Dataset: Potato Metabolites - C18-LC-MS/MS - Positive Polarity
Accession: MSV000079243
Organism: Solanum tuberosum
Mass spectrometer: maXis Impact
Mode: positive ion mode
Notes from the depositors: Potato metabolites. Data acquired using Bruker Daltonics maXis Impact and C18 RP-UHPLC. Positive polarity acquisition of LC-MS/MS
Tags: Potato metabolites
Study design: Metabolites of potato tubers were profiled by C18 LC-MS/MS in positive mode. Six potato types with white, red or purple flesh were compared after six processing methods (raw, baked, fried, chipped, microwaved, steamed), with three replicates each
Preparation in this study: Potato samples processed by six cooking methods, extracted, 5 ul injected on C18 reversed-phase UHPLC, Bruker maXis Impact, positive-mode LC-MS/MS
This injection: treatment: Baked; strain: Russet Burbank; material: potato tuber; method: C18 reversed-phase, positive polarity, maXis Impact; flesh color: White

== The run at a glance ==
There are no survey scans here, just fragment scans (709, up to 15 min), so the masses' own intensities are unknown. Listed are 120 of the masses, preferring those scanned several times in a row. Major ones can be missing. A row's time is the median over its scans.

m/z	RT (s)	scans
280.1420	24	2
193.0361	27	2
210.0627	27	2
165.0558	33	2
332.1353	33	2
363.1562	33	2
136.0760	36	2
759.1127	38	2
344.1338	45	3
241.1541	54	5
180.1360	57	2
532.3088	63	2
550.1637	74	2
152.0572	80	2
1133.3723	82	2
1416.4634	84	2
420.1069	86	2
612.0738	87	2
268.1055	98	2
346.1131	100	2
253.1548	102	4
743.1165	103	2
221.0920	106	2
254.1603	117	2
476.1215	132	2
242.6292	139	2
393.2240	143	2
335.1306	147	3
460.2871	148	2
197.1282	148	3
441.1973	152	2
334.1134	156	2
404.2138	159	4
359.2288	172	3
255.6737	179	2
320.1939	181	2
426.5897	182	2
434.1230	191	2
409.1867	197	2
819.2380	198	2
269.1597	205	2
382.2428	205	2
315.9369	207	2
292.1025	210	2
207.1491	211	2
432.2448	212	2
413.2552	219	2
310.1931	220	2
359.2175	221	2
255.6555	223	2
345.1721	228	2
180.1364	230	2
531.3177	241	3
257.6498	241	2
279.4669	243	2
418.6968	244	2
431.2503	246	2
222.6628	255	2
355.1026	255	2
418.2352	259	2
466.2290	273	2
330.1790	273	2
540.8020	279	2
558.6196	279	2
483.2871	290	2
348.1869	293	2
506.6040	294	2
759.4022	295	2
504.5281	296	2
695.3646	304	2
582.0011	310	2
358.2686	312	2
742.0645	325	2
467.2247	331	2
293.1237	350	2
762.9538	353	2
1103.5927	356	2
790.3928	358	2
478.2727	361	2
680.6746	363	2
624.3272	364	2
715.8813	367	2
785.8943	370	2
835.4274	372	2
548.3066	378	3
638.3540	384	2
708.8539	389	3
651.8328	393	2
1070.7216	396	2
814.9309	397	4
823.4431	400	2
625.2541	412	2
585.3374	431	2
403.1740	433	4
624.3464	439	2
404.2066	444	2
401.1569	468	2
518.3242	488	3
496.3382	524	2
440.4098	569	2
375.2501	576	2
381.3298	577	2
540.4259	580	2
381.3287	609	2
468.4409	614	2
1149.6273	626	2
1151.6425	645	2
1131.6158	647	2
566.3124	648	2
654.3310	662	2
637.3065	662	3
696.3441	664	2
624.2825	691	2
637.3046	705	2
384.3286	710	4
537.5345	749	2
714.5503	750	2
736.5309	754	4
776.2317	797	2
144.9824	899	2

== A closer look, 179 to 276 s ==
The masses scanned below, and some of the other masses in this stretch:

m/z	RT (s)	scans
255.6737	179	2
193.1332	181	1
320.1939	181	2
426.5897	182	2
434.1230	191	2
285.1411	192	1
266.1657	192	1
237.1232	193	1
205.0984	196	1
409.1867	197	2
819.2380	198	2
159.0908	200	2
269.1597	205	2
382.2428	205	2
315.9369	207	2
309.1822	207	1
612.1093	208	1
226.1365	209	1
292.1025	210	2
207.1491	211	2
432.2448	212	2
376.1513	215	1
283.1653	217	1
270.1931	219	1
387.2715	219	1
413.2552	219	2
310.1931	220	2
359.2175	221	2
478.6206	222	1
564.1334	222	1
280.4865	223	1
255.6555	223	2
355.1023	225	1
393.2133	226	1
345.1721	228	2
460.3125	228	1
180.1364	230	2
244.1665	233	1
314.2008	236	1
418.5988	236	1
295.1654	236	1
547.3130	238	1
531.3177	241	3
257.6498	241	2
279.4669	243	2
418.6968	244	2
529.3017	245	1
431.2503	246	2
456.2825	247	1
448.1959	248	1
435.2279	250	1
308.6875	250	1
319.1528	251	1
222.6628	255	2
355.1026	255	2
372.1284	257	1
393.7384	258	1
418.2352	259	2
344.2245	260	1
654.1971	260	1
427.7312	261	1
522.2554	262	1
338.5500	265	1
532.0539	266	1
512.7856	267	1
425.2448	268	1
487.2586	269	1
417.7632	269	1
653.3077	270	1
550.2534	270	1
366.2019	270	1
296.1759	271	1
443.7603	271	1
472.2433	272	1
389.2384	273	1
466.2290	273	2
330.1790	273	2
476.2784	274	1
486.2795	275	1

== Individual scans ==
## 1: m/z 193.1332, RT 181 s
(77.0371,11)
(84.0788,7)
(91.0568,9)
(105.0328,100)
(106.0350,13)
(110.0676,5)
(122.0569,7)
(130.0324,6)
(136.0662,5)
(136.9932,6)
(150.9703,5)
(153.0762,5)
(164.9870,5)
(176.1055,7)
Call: Likely formula C11H16N2O ([M+H]+, ion C11H17N2O+).
Ranked candidates for C11H16N2O [M+H]+:
  Aminobutyl benzamide, NCCCCNC(=O)c1ccccc1 0.13
  something else 0.87
Assigned peaks:
  105.0328 C7H5O+ loss of C4H12N2

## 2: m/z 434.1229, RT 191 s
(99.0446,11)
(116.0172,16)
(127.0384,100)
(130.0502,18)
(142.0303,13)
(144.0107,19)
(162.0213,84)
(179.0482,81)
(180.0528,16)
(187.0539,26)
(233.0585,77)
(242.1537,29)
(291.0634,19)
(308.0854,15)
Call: Likely formula C16H23N3O9S ([M+H]+, ion C16H24N3O9S+). Likely class: Carboxylic acids and derivatives.
Assigned peaks:
  291.0634 C10H15N2O6S+
  162.0213 C5H8NO3S+
  144.0107 C5H6NO2S+
  130.0502 C5H8NO3+
  127.0384 C6H7O3+
  116.0172 C4H6NOS+
  99.0446 C5H7O2+

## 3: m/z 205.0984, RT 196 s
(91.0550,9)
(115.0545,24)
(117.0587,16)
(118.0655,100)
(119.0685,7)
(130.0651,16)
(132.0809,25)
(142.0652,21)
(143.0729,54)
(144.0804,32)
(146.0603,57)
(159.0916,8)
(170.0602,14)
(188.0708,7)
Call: [M+H]+, C11H12N2O2, NC(Cc1c[nH]c2ccccc12)C(=O)O, Tryptophan [level 2]. Class: Organoheterocyclic compounds > Indoles and derivatives.
Assigned peaks:
  188.0708 C11H10NO2+ loss of NH3
  170.0602 C11H8NO+ loss of H2O + NH3
  159.0916 C10H11N2+ tryptophan immonium
  146.0603 C9H8NO+ loss of C2H5NO
  144.0804 C10H10N+ loss of CH3NO2
  143.0729 C10H9N+•
  142.0652 C10H8N+ loss of CH5NO2
  132.0809 C9H10N+ from *Cc1c[nH]c2ccccc12
  130.0651 C9H8N+ indolylmethyl (quinolinium)
  118.0655 C8H8N+ from *c1c[nH]c2ccccc12
  115.0545 C9H7+ loss of C2H6N2O2
  91.0550 C7H7+

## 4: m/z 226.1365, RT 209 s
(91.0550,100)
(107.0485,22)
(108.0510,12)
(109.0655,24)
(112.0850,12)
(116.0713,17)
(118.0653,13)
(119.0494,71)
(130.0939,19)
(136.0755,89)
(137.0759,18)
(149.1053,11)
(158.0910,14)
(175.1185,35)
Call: Small ions: 91.0550 C7H7+.

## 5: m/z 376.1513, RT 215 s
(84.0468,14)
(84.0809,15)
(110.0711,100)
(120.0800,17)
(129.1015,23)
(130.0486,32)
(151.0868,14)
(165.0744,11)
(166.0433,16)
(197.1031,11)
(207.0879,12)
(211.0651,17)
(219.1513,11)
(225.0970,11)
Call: Small ions: 84.0809 C5H10N+.

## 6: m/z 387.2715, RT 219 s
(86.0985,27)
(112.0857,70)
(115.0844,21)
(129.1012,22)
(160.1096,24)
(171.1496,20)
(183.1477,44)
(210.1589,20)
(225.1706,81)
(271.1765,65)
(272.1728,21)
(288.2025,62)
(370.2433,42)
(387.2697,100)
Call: Ion formula probably C17H35N6O4+.
Assigned peaks:
  387.2697 C17H35N6O4+ (precursor)
  370.2433 C17H32N5O4+ loss of NH3
  288.2025 C12H26N5O3+ loss of C5H9NO
  271.1765 C12H23N4O3+
  225.1706 C11H21N4O+
  210.1589 C11H20N3O+
  171.1496 C9H19N2O+
  112.0857 C5H10N3+

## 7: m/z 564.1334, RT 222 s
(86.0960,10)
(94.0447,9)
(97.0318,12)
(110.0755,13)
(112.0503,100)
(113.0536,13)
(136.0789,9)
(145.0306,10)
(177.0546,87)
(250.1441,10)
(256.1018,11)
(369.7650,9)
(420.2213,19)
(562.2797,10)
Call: Small ions: 86.0960 C5H12N+.

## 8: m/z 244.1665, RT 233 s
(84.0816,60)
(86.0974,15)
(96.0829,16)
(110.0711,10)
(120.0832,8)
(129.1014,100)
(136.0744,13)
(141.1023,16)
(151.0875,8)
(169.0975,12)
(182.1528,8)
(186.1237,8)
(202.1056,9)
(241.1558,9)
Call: Small ions: 86.0974 C5H12N+, 84.0816 C5H10N+. Formula candidates: C11H22N3O3+, score 0.11.

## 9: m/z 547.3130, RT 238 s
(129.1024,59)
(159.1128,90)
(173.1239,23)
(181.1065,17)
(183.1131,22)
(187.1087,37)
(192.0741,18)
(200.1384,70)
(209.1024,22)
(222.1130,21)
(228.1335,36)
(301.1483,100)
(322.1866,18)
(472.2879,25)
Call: Ion formula probably C28H43N4O7+. Another ion of the same compound would help confirm this.
Assigned peaks:
  472.2879 C22H40N4O7+•
  322.1866 C14H28NO7+
  301.1483 C12H21N4O5+
  228.1335 C10H18N3O3+
  222.1130 C12H16NO3+
  200.1384 C9H18N3O2+
  187.1087 C8H15N2O3+
  183.1131 C9H15N2O2+
  181.1065 C7H17O5+
  159.1128 C7H15N2O2+

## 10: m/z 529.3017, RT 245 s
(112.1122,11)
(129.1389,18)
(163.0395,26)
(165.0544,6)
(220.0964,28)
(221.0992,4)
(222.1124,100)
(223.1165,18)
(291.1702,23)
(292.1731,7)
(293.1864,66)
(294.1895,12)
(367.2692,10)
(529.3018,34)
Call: Likely formula C28H40N4O6 ([M+H]+, ion C28H41N4O6+). Likely class: Phenols.
Assigned peaks:
  529.3018 C28H41N4O6+ (precursor)
  367.2692 C19H35N4O3+
  293.1864 C16H25N2O3+
  291.1702 C16H23N2O3+
  222.1124 C12H16NO3+
  220.0964 C12H14NO3+
  165.0544 C9H9O3+
  163.0395 C9H7O3+
  129.1389 C7H17N2+
  112.1122 C7H14N+

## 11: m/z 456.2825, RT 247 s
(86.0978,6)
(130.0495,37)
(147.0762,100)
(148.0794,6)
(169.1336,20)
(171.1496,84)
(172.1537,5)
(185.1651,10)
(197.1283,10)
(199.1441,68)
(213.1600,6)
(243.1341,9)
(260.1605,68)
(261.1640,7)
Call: Likely formula C21H37N5O6 ([M+H]+, ion C21H38N5O6+).
Ranked candidates for C21H37N5O6 [M+H]+:
  CC(C)CC(NC(=O)C(NC(=O)C1CCCN1)C(C)C)C(=O)NC(CCC(N)=O)C(=O)O (in silico) 0.06
  CCC(C)C(NC(=O)C(NC(=O)C1CCCN1)C(C)C)C(=O)NC(CCC(N)=O)C(=O)O (in silico) 0.04
  something else 0.90
Assigned peaks:
  260.1605 C11H22N3O4+
  243.1341 C11H19N2O4+
  213.1600 C11H21N2O2+
  199.1441 C10H19N2O2+
  197.1283 C10H17N2O2+
  185.1651 C10H21N2O+
  171.1496 C9H19N2O+
  169.1336 C9H17N2O+
  147.0762 C5H11N2O3+
  130.0495 C5H8NO3+

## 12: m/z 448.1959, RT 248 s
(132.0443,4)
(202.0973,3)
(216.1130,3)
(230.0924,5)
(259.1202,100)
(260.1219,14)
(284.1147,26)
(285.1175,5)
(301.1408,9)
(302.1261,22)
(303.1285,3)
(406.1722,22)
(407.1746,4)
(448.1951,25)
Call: [M+H]+ of C19H25N7O6; best candidate, uncertain: NC1=NC2NCC(CNc3ccc(C(=O)NC(CCC(=O)O)C(=O)O)cc3)NC2C(=O)N1. Likely class: Carboxylic acids and derivatives.
Ranked candidates for C19H25N7O6 [M+H]+:
  NC1=NC2NCC(CNc3ccc(C(=O)NC(CCC(=O)O)C(=O)O)cc3)NC2C(=O)N1 0.59
  something else 0.41
Assigned peaks:
  448.1951 C19H26N7O6+ (precursor)
  406.1722 C18H24N5O6+ loss of CH2N2
  284.1147 C14H14N5O2+
  230.0924 C12H12N3O2+

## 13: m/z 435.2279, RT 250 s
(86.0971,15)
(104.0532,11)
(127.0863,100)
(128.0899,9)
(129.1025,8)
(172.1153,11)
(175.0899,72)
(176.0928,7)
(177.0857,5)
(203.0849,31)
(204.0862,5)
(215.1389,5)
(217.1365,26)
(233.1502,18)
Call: Likely formula C18H34N4O6S ([M+H]+, ion C18H35N4O6S+). Likely class: Polypeptides.
Ranked candidates for C18H34N4O6S [M+H]+:
  CSCCC(NC(=O)C(C)N)C(=O)NC(CC(C)C)C(=O)NC(C(=O)O)C(C)O (in silico) 0.09
  CCC(C)C(NC(=O)C(CCSC)NC(=O)C(C)N)C(=O)NC(C(=O)O)C(C)O (in silico) 0.04
  something else 0.87
Assigned peaks:
  233.1502 C10H21N2O4+
  217.1365 C10H21N2OS+
  215.1389 C10H19N2O3+
  177.0857 C6H13N2O4+
  175.0899 C7H15N2OS+
  172.1153 C9H18NS+
  127.0863 C6H11N2O+
  104.0532 C4H10NS+
  86.0971 C5H12N+

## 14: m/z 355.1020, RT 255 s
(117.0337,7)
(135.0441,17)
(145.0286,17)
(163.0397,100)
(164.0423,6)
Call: Neutral formula C16H18O9 ([M+H]+); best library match Chlorogenic Acid, SMILES O=C(C=Cc1ccc(O)c(O)c1)OC1CC(O)(C(=O)O)CC(O)C1O. Could also be Cryptochlorogenic acid (O=C(C=Cc1ccc(O)c(O)c1)OC1C(O)CC(O)(C(=O)O)CC1O). (Organic oxygen compounds / Organooxygen compounds).
Assigned peaks:
  163.0397 C9H7O3+
  145.0286 C9H5O2+
  135.0441 C8H7O2+
  117.0337 C8H5O+

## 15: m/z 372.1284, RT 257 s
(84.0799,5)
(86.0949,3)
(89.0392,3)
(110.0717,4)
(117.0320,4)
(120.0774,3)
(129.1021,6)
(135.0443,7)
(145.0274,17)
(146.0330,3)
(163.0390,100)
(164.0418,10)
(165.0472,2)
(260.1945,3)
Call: Comes out with scan 14, and together they fit one molecule, C16H18O9, as [M+H]+ there and [M+NH4]+ here. That would make the ion C16H22NO9+.
Ranked candidates for C16H18O9 [M+NH4]+:
  Chlorogenic Acid, O=C(C=Cc1ccc(O)c(O)c1)OC1CC(O)(C(=O)O)CC(O)C1O 0.10
  something else 0.90
Assigned peaks:
  163.0390 C9H7O3+
  145.0274 C9H5O2+
  135.0443 C8H7O2+

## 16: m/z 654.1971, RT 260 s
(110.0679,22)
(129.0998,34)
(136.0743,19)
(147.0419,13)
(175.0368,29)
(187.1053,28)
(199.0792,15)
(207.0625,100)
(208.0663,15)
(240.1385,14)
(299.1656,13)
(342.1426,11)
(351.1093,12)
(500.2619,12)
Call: Not annotated.

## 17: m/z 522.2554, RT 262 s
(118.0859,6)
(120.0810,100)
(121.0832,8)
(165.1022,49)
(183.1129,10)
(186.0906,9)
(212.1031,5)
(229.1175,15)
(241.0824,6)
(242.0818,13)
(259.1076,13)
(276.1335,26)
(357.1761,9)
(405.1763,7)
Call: Likely formula C24H35N5O8 ([M+H]+, ion C24H36N5O8+).
Ranked candidates for C24H35N5O8 [M+H]+:
  CC(C)C(NC(=O)C(CCC(=O)O)NC(=O)C(CCC(N)=O)NC(=O)C(N)Cc1ccccc1)C(=O)O (in silico) 0.21
  something else 0.79
Assigned peaks:
  405.1763 C19H25N4O6+
  357.1761 C15H25N4O6+
  276.1335 C14H18N3O3+
  259.1076 C14H15N2O3+
  242.0818 C14H12NO3+
  241.0824 C10H13N2O5+
  229.1175 C10H17N2O4+
  212.1031 C9H14N3O3+
  186.0906 C12H12NO+
  183.1129 C9H15N2O2+
  165.1022 C9H13N2O+
  118.0859 C5H12NO2+

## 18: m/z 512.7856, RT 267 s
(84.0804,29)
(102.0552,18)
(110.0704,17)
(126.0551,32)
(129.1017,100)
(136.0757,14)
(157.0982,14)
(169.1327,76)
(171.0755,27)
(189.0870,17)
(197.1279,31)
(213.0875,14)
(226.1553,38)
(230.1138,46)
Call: Small ions: 102.0552 C4H8NO2+, 84.0804 C5H10N+.

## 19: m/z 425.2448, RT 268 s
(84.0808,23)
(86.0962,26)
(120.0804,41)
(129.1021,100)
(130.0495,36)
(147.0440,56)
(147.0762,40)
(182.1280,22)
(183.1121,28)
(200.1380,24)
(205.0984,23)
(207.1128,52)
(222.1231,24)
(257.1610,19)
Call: Small ions: 147.0762 C5H11N2O3+, 130.0495 C5H8NO3+, 86.0962 C5H12N+, 84.0808 C5H10N+.

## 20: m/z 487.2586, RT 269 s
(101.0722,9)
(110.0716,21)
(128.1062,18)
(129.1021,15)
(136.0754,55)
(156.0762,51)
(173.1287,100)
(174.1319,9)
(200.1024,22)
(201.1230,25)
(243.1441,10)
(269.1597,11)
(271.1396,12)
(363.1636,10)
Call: Small ions: 156.0762 C6H10N3O2+.

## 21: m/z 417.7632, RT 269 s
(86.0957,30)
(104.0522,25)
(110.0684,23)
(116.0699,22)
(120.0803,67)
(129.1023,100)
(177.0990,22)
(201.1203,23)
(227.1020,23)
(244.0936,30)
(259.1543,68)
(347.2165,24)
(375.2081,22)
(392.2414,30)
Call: Small ions: 116.0699 C5H10NO2+, 86.0957 C5H12N+.

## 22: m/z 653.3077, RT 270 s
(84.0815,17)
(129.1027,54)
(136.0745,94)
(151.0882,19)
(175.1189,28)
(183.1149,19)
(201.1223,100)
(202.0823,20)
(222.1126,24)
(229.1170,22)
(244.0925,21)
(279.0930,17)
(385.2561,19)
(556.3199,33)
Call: Small ions: 84.0815 C5H10N+.

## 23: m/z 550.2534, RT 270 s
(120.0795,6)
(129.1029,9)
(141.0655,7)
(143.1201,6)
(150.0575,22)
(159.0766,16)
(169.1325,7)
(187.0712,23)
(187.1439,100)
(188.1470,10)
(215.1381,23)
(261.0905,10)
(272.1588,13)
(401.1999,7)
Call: Likely formula C22H39N5O9S ([M+H]+, ion C22H40N5O9S+).
Assigned peaks:
  215.1381 C10H19N2O3+
  187.1439 C9H19N2O2+
  187.0712 C7H11N2O4+
  169.1325 C9H17N2O+
  159.0766 C6H11N2O3+
  150.0575 C5H12NO2S+
  141.0655 C6H9N2O2+

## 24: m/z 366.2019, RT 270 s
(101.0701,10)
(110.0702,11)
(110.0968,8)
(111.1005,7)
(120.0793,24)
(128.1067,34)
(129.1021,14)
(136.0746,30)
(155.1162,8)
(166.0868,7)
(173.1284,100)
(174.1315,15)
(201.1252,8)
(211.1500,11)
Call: Likely formula C18H27N3O5 ([M+H]+, ion C18H28N3O5+).
Ranked candidates for C18H27N3O5 [M+H]+:
  Ser-Leu-Phe, CC(C)CC(NC(=O)C(N)CO)C(=O)NC(Cc1ccccc1)C(=O)O 0.15
  Ser-Ile-Phe, CCC(C)C(NC(=O)C(N)CO)C(=O)NC(Cc1ccccc1)C(=O)O 0.10
  Leu-Ser-Phe, CC(C)CC(N)C(=O)NC(CO)C(=O)NC(Cc1ccccc1)C(=O)O 0.10
  Thr-Val-Phe, CC(C)C(NC(=O)C(N)C(C)O)C(=O)NC(Cc1ccccc1)C(=O)O 0.06
  CC(C)CC(NC(=O)C(O)CN)C(=O)NC(Cc1ccccc1)C(=O)O 0.04
  something else 0.55
Assigned peaks:
  173.1284 C8H17N2O2+
  166.0868 C9H12NO2+
  136.0746 C8H10NO+
  128.1067 C7H14NO+
  110.0968 C7H12N+
  110.0702 C5H8N3+
  101.0701 C4H9N2O+

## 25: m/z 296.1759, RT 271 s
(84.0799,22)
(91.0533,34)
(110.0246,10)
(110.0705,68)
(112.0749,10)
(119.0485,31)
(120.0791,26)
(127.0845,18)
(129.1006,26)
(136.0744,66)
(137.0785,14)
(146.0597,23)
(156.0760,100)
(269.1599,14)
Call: Small ions: 110.0705 C5H8N3+, 84.0799 C5H10N+.

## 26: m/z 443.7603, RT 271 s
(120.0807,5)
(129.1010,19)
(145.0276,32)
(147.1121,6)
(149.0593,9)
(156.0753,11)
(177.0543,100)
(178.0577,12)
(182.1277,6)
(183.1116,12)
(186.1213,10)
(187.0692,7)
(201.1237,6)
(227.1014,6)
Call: Small ions: 147.1121 C6H15N2O2+.

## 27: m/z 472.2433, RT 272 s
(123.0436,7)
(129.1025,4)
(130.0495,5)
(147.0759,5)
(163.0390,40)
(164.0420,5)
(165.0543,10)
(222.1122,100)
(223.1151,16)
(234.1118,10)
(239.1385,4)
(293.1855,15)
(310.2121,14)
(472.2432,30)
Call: [M+H]+ of C25H33N3O6; best candidate, uncertain: O=C(C=Cc1ccc(O)c(O)c1)NCCCCNCCCNC(=O)CCc1ccc(O)c(O)c1. Likely class: Phenols.
Ranked candidates for C25H33N3O6 [M+H]+:
  O=C(C=Cc1ccc(O)c(O)c1)NCCCCNCCCNC(=O)CCc1ccc(O)c(O)c1 0.60
  something else 0.40
Assigned peaks:
  472.2432 C25H34N3O6+ (precursor)
  310.2121 C16H28N3O3+
  293.1855 C16H25N2O3+
  234.1118 C13H16NO3+
  222.1122 C12H16NO3+
  165.0543 C9H9O3+
  163.0390 C9H7O3+
  147.0759 C5H11N2O3+
  130.0495 C5H8NO3+
  123.0436 C7H7O2+

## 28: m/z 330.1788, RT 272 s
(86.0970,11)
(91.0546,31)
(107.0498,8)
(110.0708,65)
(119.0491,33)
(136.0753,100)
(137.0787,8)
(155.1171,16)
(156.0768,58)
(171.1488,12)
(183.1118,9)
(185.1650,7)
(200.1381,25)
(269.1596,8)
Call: Small ions: 110.0708 C5H8N3+, 107.0498 C7H7O+, 91.0546 C7H7+, 86.0970 C5H12N+.

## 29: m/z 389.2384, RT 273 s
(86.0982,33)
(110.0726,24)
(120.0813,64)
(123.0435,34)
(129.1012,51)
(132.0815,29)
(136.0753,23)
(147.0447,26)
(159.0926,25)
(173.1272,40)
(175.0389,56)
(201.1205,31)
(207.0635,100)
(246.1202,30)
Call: Small ions: 132.0815 C9H10N+.

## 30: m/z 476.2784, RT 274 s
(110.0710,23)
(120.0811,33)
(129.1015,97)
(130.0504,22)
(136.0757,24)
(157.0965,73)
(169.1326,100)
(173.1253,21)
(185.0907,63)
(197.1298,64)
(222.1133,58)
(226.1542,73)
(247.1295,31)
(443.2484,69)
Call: Small ions: 130.0504 C5H8NO3+.

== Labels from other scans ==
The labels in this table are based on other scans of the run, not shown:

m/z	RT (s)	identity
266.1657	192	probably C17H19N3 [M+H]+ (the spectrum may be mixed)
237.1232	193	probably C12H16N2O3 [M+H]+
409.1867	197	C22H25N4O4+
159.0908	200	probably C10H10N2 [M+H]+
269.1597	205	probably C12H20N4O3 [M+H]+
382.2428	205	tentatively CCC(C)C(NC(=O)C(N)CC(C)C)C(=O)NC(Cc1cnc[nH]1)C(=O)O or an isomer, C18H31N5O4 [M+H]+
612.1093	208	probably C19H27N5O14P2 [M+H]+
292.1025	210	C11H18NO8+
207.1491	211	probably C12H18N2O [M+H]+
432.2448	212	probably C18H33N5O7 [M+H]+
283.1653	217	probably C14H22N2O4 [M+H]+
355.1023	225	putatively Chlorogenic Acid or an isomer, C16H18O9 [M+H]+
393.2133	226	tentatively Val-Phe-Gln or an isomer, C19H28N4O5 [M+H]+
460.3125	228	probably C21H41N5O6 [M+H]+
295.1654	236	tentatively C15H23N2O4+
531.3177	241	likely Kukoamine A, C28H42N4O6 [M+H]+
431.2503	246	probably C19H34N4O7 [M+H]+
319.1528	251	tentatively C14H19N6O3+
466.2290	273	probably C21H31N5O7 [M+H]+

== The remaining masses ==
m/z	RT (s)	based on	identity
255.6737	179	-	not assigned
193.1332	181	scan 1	probably C11H16N2O [M+H]+
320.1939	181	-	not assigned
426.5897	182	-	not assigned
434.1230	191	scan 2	probably C16H23N3O9S [M+H]+
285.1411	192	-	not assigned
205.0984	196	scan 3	putatively Tryptophan, C11H12N2O2 [M+H]+
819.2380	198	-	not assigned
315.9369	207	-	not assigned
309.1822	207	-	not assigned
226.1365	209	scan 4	not assigned
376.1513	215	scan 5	not assigned
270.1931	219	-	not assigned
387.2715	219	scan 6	tentatively C17H35N6O4+
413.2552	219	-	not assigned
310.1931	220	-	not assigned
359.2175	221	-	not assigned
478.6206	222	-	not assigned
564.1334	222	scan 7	not assigned
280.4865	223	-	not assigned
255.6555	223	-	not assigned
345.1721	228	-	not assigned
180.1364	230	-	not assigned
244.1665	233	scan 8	not assigned
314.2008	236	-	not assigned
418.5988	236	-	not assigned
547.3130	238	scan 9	tentatively C28H43N4O7+
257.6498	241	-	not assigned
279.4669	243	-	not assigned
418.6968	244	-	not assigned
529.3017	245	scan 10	probably C28H40N4O6 [M+H]+
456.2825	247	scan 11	probably C21H37N5O6 [M+H]+
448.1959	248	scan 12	tentatively NC1=NC2NCC(CNc3ccc(C(=O)NC(CCC(=O)O)C(=O)O)cc3)NC2C(=O)N1, C19H25N7O6 [M+H]+
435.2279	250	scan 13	probably C18H34N4O6S [M+H]+
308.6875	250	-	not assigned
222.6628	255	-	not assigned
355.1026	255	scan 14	putatively Chlorogenic Acid or an isomer, C16H18O9 [M+H]+
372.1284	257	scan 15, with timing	probably [M+NH4]+ of the molecule that gives 355.1026 (putatively Chlorogenic Acid or an isomer)
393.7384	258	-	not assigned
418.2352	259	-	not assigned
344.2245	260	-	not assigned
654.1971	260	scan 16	not assigned
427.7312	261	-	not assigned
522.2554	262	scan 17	probably C24H35N5O8 [M+H]+
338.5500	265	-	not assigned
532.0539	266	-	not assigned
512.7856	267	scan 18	not assigned
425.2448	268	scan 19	not assigned
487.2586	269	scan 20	not assigned
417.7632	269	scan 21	not assigned
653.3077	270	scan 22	not assigned
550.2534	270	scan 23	probably C22H39N5O9S [M+H]+
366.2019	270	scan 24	probably C18H27N3O5 [M+H]+
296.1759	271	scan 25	not assigned
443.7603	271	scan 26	not assigned
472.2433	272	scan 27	tentatively O=C(C=Cc1ccc(O)c(O)c1)NCCCCNCCCNC(=O)CCc1ccc(O)c(O)c1, C25H33N3O6 [M+H]+
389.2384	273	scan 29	not assigned
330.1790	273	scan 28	not assigned
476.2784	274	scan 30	not assigned
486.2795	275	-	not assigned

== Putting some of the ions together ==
- At 255 s, 2 masses probably come from one molecule, putatively Chlorogenic Acid or an isomer (C16H18O9): 355.1026 [M+H]+ and 372.1284 [M+NH4]+.